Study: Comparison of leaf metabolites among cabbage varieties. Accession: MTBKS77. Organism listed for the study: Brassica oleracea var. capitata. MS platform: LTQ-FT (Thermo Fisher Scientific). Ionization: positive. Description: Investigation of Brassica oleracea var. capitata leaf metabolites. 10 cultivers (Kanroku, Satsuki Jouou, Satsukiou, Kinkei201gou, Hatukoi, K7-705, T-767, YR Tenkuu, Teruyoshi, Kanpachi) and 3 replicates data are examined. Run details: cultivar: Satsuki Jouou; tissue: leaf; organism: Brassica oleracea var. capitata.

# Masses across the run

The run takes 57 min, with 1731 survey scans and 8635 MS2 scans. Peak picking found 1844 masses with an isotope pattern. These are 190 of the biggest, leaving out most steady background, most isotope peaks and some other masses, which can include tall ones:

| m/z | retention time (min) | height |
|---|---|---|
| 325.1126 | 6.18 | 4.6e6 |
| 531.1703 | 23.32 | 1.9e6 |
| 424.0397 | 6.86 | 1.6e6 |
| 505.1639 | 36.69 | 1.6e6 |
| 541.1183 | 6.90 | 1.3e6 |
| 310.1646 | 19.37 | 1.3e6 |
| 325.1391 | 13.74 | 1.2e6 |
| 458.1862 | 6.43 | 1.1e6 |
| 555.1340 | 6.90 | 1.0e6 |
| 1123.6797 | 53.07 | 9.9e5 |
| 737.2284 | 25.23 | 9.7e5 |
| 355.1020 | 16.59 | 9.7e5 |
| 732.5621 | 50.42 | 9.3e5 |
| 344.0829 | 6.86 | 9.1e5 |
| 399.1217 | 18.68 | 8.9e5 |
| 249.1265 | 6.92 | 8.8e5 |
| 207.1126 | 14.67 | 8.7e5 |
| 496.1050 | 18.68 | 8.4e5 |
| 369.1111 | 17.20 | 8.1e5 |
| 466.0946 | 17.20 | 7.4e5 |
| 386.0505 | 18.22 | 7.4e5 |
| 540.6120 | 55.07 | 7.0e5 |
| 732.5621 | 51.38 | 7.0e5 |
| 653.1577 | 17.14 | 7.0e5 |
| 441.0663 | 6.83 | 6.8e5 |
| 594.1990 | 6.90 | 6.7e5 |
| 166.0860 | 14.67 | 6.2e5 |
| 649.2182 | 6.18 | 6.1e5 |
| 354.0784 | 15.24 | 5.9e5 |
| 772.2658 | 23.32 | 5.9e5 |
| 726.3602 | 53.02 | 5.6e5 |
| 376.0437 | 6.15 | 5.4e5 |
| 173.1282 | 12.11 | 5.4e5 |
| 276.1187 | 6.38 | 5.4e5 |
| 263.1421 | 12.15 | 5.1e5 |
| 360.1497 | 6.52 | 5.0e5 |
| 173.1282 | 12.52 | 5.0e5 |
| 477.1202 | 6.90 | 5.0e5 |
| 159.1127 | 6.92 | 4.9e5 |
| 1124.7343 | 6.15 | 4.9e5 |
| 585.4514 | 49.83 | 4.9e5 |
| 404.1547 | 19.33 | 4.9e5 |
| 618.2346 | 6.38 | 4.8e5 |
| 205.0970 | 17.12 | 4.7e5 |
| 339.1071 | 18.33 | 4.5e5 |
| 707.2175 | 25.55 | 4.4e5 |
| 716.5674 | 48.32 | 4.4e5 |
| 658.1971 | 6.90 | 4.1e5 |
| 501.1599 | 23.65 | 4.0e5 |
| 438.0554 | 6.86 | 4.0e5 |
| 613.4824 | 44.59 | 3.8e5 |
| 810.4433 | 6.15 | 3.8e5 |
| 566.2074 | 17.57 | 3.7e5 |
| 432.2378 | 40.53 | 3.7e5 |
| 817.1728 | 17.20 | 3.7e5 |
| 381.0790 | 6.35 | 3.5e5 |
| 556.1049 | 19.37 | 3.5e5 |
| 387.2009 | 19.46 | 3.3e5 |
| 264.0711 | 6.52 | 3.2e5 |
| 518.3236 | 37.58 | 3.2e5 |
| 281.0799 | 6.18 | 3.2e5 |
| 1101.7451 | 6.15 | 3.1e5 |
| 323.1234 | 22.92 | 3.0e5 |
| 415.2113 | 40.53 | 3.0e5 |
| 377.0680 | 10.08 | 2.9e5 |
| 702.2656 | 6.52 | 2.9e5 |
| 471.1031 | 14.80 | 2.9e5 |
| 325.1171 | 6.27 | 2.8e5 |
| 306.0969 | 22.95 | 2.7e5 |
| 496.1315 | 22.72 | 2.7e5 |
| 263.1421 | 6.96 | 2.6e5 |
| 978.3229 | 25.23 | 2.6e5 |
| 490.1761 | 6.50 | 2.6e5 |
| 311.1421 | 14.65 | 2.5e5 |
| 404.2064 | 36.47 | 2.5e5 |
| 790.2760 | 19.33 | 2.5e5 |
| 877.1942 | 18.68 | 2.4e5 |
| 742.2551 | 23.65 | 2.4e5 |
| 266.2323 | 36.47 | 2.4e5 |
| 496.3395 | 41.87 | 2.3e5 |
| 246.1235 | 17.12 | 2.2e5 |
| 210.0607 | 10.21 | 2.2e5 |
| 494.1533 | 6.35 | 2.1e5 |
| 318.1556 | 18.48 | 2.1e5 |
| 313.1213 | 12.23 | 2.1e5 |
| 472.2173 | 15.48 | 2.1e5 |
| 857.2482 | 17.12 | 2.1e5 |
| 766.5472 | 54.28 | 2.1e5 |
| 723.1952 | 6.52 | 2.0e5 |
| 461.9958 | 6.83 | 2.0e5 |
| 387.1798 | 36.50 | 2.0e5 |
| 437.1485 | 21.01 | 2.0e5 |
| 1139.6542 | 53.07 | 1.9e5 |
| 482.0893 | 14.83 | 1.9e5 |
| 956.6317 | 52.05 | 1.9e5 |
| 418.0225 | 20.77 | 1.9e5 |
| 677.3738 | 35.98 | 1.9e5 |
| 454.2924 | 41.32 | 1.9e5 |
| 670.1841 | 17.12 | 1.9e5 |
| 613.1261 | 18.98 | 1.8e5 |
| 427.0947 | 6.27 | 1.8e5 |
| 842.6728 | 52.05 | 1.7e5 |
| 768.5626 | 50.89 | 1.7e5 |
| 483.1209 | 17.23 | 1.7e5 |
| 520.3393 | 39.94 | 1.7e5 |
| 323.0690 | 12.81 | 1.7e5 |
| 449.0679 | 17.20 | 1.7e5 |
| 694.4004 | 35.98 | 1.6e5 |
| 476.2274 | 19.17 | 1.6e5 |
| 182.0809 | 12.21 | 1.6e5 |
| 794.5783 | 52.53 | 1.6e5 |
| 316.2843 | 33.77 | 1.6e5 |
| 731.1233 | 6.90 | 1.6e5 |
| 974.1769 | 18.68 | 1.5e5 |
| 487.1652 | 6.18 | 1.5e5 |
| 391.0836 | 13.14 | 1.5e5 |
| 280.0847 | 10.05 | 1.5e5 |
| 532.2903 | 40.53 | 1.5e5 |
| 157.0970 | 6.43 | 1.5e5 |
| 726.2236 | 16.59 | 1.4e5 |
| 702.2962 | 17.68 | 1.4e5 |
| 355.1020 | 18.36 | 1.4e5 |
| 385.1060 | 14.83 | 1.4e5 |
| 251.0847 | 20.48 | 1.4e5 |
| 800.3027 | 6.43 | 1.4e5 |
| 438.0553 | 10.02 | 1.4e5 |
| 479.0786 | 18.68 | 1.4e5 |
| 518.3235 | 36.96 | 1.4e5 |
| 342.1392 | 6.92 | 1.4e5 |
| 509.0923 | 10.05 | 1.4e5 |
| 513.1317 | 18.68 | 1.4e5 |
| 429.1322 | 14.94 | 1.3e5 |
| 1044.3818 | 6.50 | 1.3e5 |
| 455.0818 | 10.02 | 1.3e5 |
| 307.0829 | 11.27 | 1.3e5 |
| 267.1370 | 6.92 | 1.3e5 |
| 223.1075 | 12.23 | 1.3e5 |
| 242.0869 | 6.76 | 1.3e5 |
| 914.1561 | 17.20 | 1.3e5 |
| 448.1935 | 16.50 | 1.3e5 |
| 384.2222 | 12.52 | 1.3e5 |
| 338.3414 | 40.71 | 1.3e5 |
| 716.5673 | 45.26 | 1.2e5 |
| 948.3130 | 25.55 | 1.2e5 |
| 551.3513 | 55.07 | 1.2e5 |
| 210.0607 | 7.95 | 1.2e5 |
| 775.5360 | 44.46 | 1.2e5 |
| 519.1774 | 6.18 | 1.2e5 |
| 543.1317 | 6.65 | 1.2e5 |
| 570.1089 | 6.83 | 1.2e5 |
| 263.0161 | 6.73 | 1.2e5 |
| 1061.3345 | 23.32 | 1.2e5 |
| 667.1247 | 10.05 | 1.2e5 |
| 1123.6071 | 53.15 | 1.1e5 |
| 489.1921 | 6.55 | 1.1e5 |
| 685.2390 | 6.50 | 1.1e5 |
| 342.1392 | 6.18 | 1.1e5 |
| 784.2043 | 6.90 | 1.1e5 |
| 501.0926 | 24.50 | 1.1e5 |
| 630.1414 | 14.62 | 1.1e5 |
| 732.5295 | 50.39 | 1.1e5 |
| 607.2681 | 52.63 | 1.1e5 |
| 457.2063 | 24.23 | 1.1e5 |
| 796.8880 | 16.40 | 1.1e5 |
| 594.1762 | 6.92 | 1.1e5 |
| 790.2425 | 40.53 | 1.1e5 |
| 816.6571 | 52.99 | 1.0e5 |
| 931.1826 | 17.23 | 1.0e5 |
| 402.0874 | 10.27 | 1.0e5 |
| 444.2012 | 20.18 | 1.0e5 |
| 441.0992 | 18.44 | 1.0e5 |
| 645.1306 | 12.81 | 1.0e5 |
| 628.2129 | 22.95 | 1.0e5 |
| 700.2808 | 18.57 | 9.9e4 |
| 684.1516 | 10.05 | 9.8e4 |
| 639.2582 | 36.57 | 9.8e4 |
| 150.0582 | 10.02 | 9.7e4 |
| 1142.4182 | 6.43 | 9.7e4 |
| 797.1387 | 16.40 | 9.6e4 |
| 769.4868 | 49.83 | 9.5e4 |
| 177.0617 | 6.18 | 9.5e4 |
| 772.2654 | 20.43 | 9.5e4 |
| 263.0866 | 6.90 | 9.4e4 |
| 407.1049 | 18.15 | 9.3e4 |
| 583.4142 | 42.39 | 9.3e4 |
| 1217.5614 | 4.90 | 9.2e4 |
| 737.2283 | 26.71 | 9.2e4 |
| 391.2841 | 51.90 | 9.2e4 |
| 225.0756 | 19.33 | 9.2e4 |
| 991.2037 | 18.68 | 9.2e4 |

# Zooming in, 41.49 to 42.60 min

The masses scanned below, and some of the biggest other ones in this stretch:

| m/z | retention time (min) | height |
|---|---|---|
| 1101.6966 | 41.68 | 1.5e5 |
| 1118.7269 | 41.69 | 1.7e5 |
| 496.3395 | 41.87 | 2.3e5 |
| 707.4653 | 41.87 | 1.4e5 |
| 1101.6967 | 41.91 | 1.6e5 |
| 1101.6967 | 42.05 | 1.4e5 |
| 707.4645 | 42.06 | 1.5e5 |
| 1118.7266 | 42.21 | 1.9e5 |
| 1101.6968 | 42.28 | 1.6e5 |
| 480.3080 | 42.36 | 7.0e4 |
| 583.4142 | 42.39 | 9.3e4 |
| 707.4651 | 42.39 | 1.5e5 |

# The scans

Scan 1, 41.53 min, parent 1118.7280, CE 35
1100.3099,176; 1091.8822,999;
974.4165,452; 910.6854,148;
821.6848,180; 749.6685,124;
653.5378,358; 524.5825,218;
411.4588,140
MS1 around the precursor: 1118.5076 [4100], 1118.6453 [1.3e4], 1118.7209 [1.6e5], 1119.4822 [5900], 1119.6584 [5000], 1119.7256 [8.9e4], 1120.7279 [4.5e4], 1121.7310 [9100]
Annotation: Tentative composition C60H96N9O11+. This ion alone may not settle the call. Some main peaks are unassigned, so the spectrum may be mixed.

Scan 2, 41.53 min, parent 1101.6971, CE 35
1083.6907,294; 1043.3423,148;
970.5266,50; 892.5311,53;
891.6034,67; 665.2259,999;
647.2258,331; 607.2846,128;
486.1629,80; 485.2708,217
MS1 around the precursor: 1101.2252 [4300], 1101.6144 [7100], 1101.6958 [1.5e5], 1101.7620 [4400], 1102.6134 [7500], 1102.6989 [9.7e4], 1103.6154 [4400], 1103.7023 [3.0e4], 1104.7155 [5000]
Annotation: [M+H]+ of C60H92N8O11; a weak lead is Aureobasidin A, CCC(C)C1NC(=O)C2CCCN2C(=O)C(Cc2ccccc2)N(C)C(=O)C(Cc2ccccc2)NC(=O)C(C(C)C)N(C)C(=O)C(C(C)CC)OC(=O)C(C(C)(C)O)N(C)C(=O)C(CC(C)C)NC(=O)C(C(C)C)N(C)C1=O or something close to it. This scan alone may not settle the call. Estimated probability 0.52.

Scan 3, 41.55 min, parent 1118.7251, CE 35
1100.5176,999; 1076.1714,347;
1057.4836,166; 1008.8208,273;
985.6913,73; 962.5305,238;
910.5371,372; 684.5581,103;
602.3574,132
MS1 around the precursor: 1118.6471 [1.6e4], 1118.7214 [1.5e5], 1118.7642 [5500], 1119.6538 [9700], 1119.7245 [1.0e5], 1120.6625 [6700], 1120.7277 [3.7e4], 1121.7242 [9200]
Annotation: Tentative composition C60H96N9O11+. This ion alone may not settle the call. Some main peaks are unassigned, so the spectrum may be mixed.

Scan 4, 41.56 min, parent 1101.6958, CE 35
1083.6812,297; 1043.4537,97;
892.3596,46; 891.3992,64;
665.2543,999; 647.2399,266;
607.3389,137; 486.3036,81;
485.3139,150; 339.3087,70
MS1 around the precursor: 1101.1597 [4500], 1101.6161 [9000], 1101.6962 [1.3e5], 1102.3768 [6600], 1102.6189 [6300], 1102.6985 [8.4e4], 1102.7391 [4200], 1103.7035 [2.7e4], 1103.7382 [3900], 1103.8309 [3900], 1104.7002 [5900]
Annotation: [M+H]+ of C60H92N8O11; a weak lead is Aureobasidin A, CCC(C)C1NC(=O)C2CCCN2C(=O)C(Cc2ccccc2)N(C)C(=O)C(Cc2ccccc2)NC(=O)C(C(C)C)N(C)C(=O)C(C(C)CC)OC(=O)C(C(C)(C)O)N(C)C(=O)C(CC(C)C)NC(=O)C(C(C)C)N(C)C1=O or something close to it. This scan alone may not settle the call. Estimated probability 0.52.

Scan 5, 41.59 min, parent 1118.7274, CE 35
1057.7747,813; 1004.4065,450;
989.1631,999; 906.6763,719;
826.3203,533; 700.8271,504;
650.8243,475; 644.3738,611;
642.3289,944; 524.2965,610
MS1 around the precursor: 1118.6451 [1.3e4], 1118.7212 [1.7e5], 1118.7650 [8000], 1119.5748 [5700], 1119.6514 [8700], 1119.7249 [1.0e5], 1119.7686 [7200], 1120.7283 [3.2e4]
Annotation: Tentative composition C60H96N9O11+. This ion alone may not settle the call. Some main peaks are unassigned, so the spectrum may be mixed.

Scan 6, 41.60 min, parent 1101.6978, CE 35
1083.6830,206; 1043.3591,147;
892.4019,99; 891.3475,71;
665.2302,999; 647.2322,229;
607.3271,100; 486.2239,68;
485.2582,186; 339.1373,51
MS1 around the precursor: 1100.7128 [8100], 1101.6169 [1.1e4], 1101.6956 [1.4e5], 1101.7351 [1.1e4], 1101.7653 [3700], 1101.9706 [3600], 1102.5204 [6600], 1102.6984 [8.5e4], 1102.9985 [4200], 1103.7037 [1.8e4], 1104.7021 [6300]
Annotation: [M+H]+ of C60H92N8O11; a weak lead is Aureobasidin A, CCC(C)C1NC(=O)C2CCCN2C(=O)C(Cc2ccccc2)N(C)C(=O)C(Cc2ccccc2)NC(=O)C(C(C)C)N(C)C(=O)C(C(C)CC)OC(=O)C(C(C)(C)O)N(C)C(=O)C(CC(C)C)NC(=O)C(C(C)C)N(C)C1=O or something close to it. This scan alone may not settle the call. Estimated probability 0.52.

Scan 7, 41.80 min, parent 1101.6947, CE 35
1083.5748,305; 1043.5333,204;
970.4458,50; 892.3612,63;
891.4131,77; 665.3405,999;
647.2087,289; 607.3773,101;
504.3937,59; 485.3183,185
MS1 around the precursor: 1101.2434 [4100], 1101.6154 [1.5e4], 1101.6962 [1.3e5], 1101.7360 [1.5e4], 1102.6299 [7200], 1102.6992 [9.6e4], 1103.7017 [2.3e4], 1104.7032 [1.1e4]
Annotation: [M+H]+ of C60H92N8O11; a weak lead is Aureobasidin A, CCC(C)C1NC(=O)C2CCCN2C(=O)C(Cc2ccccc2)N(C)C(=O)C(Cc2ccccc2)NC(=O)C(C(C)C)N(C)C(=O)C(C(C)CC)OC(=O)C(C(C)(C)O)N(C)C(=O)C(CC(C)C)NC(=O)C(C(C)C)N(C)C1=O or something close to it. Estimated probability 0.56.

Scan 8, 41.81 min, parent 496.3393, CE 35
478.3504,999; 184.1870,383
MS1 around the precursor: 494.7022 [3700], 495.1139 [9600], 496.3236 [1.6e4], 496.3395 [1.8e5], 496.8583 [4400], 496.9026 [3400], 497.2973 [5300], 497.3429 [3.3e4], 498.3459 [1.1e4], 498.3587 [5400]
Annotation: Tentative composition C24H51NO7P+. This scan alone may not settle the call. Some main peaks are unassigned, so the spectrum may be mixed.

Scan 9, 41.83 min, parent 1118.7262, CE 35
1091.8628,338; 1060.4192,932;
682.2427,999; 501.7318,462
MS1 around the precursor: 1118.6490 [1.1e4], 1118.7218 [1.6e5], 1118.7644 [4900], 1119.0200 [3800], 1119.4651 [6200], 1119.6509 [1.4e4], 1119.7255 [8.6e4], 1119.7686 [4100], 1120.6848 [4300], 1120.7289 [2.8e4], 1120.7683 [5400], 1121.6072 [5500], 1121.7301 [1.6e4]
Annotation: Tentative composition C60H96N9O11+. This ion alone may not settle the call. Some main peaks are unassigned, so the spectrum may be mixed.

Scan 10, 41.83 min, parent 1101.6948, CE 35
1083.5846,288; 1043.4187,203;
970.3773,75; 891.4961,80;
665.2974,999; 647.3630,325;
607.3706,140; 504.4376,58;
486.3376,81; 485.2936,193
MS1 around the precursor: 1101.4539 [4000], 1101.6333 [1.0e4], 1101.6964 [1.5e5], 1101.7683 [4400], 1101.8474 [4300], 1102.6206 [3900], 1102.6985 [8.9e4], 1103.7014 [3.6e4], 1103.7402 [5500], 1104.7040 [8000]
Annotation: [M+H]+ of C60H92N8O11; a weak lead is Aureobasidin A, CCC(C)C1NC(=O)C2CCCN2C(=O)C(Cc2ccccc2)N(C)C(=O)C(Cc2ccccc2)NC(=O)C(C(C)C)N(C)C(=O)C(C(C)CC)OC(=O)C(C(C)(C)O)N(C)C(=O)C(CC(C)C)NC(=O)C(C(C)C)N(C)C1=O or something close to it. This scan alone may not settle the call. Estimated probability 0.52.

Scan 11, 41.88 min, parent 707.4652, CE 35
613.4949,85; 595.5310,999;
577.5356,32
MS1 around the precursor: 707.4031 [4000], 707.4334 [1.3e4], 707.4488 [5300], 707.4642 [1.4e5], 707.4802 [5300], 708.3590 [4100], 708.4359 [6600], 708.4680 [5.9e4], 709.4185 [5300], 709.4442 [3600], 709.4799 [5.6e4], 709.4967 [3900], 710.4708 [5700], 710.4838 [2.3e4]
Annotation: Tentative composition C38H69NaO8P+. This ion alone may not settle the call. Some main peaks are unassigned, so the spectrum may be mixed.

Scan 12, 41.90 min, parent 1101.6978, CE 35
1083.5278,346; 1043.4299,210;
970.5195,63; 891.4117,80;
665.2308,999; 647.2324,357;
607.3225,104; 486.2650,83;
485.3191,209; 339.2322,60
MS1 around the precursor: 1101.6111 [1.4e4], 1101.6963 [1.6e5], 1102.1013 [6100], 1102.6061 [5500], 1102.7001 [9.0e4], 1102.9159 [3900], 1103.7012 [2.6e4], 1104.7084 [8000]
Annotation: [M+H]+ of C60H92N8O11; a weak lead is Aureobasidin A, CCC(C)C1NC(=O)C2CCCN2C(=O)C(Cc2ccccc2)N(C)C(=O)C(Cc2ccccc2)NC(=O)C(C(C)C)N(C)C(=O)C(C(C)CC)OC(=O)C(C(C)(C)O)N(C)C(=O)C(CC(C)C)NC(=O)C(C(C)C)N(C)C1=O or something close to it. Estimated probability 0.56.

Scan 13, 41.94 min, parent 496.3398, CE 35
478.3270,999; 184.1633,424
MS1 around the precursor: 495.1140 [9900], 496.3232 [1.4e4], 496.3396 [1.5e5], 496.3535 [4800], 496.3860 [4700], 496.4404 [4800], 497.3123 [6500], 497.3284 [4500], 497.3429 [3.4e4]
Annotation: Tentative composition C24H51NO7P+. This scan alone may not settle the call. Estimated probability 0.70.

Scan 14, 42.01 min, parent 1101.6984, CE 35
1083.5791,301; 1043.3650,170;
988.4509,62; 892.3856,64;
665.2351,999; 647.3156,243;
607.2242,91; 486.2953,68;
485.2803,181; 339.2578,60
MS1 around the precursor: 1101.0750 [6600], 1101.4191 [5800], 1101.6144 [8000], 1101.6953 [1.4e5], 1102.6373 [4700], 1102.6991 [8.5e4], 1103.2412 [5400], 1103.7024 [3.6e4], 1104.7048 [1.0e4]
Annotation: [M+H]+ of C60H92N8O11; a weak lead is Aureobasidin A, CCC(C)C1NC(=O)C2CCCN2C(=O)C(Cc2ccccc2)N(C)C(=O)C(Cc2ccccc2)NC(=O)C(C(C)C)N(C)C(=O)C(C(C)CC)OC(=O)C(C(C)(C)O)N(C)C(=O)C(CC(C)C)NC(=O)C(C(C)C)N(C)C1=O or something close to it. Estimated probability 0.56.

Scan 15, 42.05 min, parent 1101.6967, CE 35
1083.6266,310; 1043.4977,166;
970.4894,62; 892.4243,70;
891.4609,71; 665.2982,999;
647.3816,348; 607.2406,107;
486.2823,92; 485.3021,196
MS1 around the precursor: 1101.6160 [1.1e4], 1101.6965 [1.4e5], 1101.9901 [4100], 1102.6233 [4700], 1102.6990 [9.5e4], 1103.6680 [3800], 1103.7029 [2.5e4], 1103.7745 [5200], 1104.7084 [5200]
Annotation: [M+H]+ of C60H92N8O11; a weak lead is Aureobasidin A, CCC(C)C1NC(=O)C2CCCN2C(=O)C(Cc2ccccc2)N(C)C(=O)C(Cc2ccccc2)NC(=O)C(C(C)C)N(C)C(=O)C(C(C)CC)OC(=O)C(C(C)(C)O)N(C)C(=O)C(CC(C)C)NC(=O)C(C(C)C)N(C)C1=O or something close to it. Estimated probability 0.56.

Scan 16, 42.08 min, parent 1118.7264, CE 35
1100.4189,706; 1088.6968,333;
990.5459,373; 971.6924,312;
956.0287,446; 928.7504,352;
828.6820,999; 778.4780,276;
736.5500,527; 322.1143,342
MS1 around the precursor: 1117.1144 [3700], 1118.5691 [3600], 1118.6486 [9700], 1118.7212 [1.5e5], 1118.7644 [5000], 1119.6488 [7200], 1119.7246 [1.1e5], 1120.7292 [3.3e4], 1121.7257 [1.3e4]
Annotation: Tentative composition C60H96N9O11+. This ion alone may not settle the call.

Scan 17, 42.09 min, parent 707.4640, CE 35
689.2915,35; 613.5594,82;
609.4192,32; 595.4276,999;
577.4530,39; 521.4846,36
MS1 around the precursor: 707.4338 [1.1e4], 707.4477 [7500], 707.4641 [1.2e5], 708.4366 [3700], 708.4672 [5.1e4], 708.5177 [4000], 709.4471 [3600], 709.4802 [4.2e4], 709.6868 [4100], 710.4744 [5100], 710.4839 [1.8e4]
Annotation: Tentatively the lipid PA 35:3 (C38H69O8P, [M+Na]+). This ion alone may not settle the call. Estimated probability 0.51.

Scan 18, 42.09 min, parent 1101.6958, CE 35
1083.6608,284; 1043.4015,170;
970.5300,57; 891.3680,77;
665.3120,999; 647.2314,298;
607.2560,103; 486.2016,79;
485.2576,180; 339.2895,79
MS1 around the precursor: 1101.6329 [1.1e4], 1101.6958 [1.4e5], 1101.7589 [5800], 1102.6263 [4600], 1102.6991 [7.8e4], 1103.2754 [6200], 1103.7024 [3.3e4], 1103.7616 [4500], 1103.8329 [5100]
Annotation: [M+H]+ of C60H92N8O11; a weak lead is Aureobasidin A, CCC(C)C1NC(=O)C2CCCN2C(=O)C(Cc2ccccc2)N(C)C(=O)C(Cc2ccccc2)NC(=O)C(C(C)C)N(C)C(=O)C(C(C)CC)OC(=O)C(C(C)(C)O)N(C)C(=O)C(CC(C)C)NC(=O)C(C(C)C)N(C)C1=O or something close to it. This scan alone may not settle the call. Estimated probability 0.52.

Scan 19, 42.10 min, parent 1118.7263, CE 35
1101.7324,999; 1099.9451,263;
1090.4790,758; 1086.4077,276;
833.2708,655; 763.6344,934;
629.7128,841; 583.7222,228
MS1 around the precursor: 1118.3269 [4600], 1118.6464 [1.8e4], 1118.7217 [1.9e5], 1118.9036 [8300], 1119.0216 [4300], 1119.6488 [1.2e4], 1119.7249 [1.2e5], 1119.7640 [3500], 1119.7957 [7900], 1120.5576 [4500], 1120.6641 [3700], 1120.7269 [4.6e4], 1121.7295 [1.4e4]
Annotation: Tentative composition C60H96N9O11+. This ion alone may not settle the call. Some main peaks are unassigned, so the spectrum may be mixed.

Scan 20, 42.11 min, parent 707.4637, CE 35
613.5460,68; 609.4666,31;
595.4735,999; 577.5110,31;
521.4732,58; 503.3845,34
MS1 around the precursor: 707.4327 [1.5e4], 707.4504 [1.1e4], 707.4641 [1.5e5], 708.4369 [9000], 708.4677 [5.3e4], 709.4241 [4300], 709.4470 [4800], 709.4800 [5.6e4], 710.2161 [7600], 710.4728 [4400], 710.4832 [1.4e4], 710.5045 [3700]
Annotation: Tentative composition C38H69NaO8P+. This ion alone may not settle the call.

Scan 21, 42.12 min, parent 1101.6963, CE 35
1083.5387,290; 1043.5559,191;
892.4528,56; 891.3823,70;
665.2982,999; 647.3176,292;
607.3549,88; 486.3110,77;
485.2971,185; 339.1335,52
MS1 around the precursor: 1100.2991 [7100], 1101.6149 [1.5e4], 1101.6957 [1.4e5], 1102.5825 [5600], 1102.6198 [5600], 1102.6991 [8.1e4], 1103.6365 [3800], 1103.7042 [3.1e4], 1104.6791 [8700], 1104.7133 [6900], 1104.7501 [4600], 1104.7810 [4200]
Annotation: [M+H]+ of C60H92N8O11; a weak lead is Aureobasidin A, CCC(C)C1NC(=O)C2CCCN2C(=O)C(Cc2ccccc2)N(C)C(=O)C(Cc2ccccc2)NC(=O)C(C(C)C)N(C)C(=O)C(C(C)CC)OC(=O)C(C(C)(C)O)N(C)C(=O)C(CC(C)C)NC(=O)C(C(C)C)N(C)C1=O or something close to it. This scan alone may not settle the call. Estimated probability 0.52.

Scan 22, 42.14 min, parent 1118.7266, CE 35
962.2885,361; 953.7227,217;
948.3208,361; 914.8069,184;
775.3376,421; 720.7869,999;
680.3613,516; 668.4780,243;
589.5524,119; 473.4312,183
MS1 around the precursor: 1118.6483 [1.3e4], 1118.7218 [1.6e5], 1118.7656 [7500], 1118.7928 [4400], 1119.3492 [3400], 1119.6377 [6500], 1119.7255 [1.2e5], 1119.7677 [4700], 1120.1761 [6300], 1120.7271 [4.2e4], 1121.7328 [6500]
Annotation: Tentative composition C60H96N9O11+. This ion alone may not settle the call. Some main peaks are unassigned, so the spectrum may be mixed.

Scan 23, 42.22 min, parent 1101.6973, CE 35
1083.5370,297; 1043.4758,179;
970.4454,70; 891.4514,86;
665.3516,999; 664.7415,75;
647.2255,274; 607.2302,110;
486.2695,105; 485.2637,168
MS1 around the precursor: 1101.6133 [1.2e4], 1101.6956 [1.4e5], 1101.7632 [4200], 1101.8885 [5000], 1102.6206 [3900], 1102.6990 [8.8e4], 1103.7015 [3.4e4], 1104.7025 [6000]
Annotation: [M+H]+ of C60H92N8O11; a weak lead is Aureobasidin A, CCC(C)C1NC(=O)C2CCCN2C(=O)C(Cc2ccccc2)N(C)C(=O)C(Cc2ccccc2)NC(=O)C(C(C)C)N(C)C(=O)C(C(C)CC)OC(=O)C(C(C)(C)O)N(C)C(=O)C(CC(C)C)NC(=O)C(C(C)C)N(C)C1=O or something close to it. This scan alone may not settle the call. Estimated probability 0.52.

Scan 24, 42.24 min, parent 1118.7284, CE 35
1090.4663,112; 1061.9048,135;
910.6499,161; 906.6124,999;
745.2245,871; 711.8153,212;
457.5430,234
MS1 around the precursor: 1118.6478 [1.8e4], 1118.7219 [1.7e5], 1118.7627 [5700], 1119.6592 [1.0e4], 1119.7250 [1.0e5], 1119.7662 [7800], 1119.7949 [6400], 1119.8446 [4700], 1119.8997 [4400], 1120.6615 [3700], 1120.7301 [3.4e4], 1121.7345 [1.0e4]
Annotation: Tentative composition C60H96N9O11+. This ion alone may not settle the call. Some main peaks are unassigned, so the spectrum may be mixed.

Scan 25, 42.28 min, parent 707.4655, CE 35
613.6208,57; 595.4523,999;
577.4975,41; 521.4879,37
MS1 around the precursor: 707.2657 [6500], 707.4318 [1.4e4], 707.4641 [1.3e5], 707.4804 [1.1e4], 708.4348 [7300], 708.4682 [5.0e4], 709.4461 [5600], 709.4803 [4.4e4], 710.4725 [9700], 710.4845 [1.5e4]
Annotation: Tentative composition C38H69NaO8P+. This ion alone may not settle the call.

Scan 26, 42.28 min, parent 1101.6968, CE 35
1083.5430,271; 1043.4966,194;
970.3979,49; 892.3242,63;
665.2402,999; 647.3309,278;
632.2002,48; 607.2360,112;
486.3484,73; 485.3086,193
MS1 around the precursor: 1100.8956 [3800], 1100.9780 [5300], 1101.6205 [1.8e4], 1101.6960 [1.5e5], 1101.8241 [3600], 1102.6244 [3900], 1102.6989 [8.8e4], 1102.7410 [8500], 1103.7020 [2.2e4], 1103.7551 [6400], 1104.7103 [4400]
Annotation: [M+H]+ of C60H92N8O11; a weak lead is Aureobasidin A, CCC(C)C1NC(=O)C2CCCN2C(=O)C(Cc2ccccc2)N(C)C(=O)C(Cc2ccccc2)NC(=O)C(C(C)C)N(C)C(=O)C(C(C)CC)OC(=O)C(C(C)(C)O)N(C)C(=O)C(CC(C)C)NC(=O)C(C(C)C)N(C)C1=O or something close to it. This scan alone may not settle the call. Estimated probability 0.52.

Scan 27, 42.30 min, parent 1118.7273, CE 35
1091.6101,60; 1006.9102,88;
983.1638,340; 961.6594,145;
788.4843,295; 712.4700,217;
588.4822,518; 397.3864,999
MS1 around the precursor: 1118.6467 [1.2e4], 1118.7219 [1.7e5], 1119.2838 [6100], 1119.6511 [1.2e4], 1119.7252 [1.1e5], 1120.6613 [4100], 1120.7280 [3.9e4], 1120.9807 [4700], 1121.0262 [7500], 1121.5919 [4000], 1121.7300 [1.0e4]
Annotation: Tentative composition C60H96N9O11+. This ion alone may not settle the call. Estimated probability 0.72.

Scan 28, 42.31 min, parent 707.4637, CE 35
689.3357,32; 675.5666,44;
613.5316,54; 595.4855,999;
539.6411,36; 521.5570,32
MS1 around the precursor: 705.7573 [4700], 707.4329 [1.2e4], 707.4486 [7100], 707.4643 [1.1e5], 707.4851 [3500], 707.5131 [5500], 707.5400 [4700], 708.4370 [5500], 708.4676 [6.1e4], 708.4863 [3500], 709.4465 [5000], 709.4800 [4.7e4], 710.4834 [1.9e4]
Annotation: Tentatively the lipid PA 35:3 (C38H69O8P, [M+Na]+). This ion alone may not settle the call. Estimated probability 0.50.

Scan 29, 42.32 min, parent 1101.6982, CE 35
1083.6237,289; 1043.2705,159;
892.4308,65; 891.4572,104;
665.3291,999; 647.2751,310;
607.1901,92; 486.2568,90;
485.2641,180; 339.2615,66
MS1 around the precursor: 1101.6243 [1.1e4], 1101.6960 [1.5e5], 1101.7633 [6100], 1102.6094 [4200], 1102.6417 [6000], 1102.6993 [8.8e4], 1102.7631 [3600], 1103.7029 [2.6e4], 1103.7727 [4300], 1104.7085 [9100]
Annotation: [M+H]+ of C60H92N8O11; a weak lead is Aureobasidin A, CCC(C)C1NC(=O)C2CCCN2C(=O)C(Cc2ccccc2)N(C)C(=O)C(Cc2ccccc2)NC(=O)C(C(C)C)N(C)C(=O)C(C(C)CC)OC(=O)C(C(C)(C)O)N(C)C(=O)C(CC(C)C)NC(=O)C(C(C)C)N(C)C1=O or something close to it. This scan alone may not settle the call. Estimated probability 0.52.

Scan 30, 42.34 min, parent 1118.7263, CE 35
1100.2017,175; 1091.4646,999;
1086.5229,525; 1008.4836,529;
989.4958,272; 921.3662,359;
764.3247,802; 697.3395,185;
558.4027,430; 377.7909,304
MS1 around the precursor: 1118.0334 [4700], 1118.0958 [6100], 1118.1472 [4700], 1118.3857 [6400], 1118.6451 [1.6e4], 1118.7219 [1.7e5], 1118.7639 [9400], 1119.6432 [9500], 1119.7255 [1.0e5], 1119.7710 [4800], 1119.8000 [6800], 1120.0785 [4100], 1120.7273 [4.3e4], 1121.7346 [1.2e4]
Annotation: Tentative composition C60H96N9O11+. This ion alone may not settle the call. Some main peaks are unassigned, so the spectrum may be mixed.

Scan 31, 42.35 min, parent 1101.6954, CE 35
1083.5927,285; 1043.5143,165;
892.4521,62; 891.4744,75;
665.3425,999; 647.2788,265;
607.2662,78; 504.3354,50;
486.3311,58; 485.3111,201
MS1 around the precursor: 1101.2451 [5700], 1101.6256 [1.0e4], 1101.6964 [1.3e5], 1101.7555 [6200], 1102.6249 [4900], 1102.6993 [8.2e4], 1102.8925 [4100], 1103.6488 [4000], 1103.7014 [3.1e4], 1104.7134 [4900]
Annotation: [M+H]+ of C60H92N8O11; a weak lead is Aureobasidin A, CCC(C)C1NC(=O)C2CCCN2C(=O)C(Cc2ccccc2)N(C)C(=O)C(Cc2ccccc2)NC(=O)C(C(C)C)N(C)C(=O)C(C(C)CC)OC(=O)C(C(C)(C)O)N(C)C(=O)C(CC(C)C)NC(=O)C(C(C)C)N(C)C1=O or something close to it. Estimated probability 0.56.

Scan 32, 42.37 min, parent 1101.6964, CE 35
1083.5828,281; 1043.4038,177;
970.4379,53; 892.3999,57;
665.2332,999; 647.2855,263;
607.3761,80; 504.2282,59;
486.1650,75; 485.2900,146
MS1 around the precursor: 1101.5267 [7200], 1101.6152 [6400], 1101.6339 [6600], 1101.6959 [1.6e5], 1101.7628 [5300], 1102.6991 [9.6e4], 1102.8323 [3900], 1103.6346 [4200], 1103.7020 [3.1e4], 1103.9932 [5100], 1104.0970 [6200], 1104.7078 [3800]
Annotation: [M+H]+ of C60H92N8O11; a weak lead is Aureobasidin A, CCC(C)C1NC(=O)C2CCCN2C(=O)C(Cc2ccccc2)N(C)C(=O)C(Cc2ccccc2)NC(=O)C(C(C)C)N(C)C(=O)C(C(C)CC)OC(=O)C(C(C)(C)O)N(C)C(=O)C(CC(C)C)NC(=O)C(C(C)C)N(C)C1=O or something close to it. This scan alone may not settle the call. Estimated probability 0.52.

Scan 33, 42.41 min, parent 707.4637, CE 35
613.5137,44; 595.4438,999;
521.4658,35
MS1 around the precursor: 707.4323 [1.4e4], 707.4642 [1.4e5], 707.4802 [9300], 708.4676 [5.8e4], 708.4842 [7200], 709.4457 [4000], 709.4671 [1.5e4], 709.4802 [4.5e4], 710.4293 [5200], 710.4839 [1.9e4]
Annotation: Tentatively the lipid PA 35:3 (C38H69O8P, [M+Na]+). This ion alone may not settle the call. Estimated probability 0.60.

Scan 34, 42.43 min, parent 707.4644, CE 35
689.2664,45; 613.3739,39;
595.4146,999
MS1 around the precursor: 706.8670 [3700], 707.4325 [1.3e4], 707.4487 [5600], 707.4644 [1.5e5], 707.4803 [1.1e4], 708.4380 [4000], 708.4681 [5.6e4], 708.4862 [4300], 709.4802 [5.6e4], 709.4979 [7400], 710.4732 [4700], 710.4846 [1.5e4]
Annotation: Tentatively the lipid PA 35:3 (C38H69O8P, [M+Na]+). This ion alone may not settle the call. Estimated probability 0.63.

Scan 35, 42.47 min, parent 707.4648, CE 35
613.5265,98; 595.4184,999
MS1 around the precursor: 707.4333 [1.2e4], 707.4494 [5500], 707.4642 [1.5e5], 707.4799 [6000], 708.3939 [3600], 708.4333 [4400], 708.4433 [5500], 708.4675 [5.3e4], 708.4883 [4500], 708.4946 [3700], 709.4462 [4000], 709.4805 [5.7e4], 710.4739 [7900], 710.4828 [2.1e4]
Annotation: Tentative composition C38H69NaO8P+. This ion alone may not settle the call.

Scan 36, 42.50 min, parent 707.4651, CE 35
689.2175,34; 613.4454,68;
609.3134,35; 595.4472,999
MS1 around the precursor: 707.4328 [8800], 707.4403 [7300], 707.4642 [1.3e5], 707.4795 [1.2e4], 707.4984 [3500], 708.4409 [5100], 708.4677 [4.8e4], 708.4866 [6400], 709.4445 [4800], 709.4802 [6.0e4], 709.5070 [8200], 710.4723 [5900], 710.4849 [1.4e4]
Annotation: Tentatively the lipid PA 35:3 (C38H69O8P, [M+Na]+). This ion alone may not settle the call. Estimated probability 0.65.

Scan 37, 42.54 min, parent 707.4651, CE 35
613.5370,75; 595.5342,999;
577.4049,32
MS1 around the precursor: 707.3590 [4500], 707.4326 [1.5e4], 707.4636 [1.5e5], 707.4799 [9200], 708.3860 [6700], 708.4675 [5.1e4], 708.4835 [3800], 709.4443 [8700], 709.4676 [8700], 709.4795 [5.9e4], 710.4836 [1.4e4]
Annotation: Tentative composition C38H69NaO8P+. This ion alone may not settle the call. Some main peaks are unassigned, so the spectrum may be mixed.

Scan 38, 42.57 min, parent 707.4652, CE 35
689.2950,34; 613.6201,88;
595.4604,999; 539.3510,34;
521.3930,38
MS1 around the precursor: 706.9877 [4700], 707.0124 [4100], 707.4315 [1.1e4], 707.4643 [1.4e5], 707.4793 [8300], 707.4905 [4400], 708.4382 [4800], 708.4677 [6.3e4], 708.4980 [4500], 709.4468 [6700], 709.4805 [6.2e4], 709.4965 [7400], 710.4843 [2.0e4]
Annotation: Tentatively the lipid PA 35:3 (C38H69O8P, [M+Na]+). This ion alone may not settle the call. Estimated probability 0.55.

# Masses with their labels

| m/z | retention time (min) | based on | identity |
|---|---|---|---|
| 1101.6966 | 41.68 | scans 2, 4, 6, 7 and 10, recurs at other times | tentatively Aureobasidin A or an isomer, C60H92N8O11 [M+H]+ (perhaps background, or a peak's tail) |
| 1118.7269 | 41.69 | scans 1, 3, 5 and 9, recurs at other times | tentatively C60H96N9O11+ (the spectrum may be mixed) (perhaps background, or a peak's tail) |
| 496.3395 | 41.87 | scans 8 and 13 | tentatively C24H51NO7P+ (the spectrum may be mixed) |
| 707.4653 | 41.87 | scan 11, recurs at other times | tentatively C38H69NaO8P+ (the spectrum may be mixed) (perhaps background, or a peak's tail) |
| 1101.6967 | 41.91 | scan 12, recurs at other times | tentatively Aureobasidin A or an isomer, C60H92N8O11 [M+H]+ (perhaps background, or a peak's tail) |
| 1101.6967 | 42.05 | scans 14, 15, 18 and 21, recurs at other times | tentatively Aureobasidin A or an isomer, C60H92N8O11 [M+H]+ (perhaps background, or a peak's tail) |
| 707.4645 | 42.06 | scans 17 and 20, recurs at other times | tentatively PA 35:3, C38H69O8P [M+Na]+ (perhaps background, or a peak's tail) |
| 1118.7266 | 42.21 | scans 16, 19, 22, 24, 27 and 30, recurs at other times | tentatively C60H96N9O11+ (perhaps background, or a peak's tail) |
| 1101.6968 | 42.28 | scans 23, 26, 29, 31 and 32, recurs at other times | tentatively Aureobasidin A or an isomer, C60H92N8O11 [M+H]+ (perhaps background, or a peak's tail) |
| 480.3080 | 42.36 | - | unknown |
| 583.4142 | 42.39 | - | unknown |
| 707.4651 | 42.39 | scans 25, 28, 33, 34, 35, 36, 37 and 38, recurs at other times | tentatively PA 35:3, C38H69O8P [M+Na]+ (perhaps background, or a peak's tail) |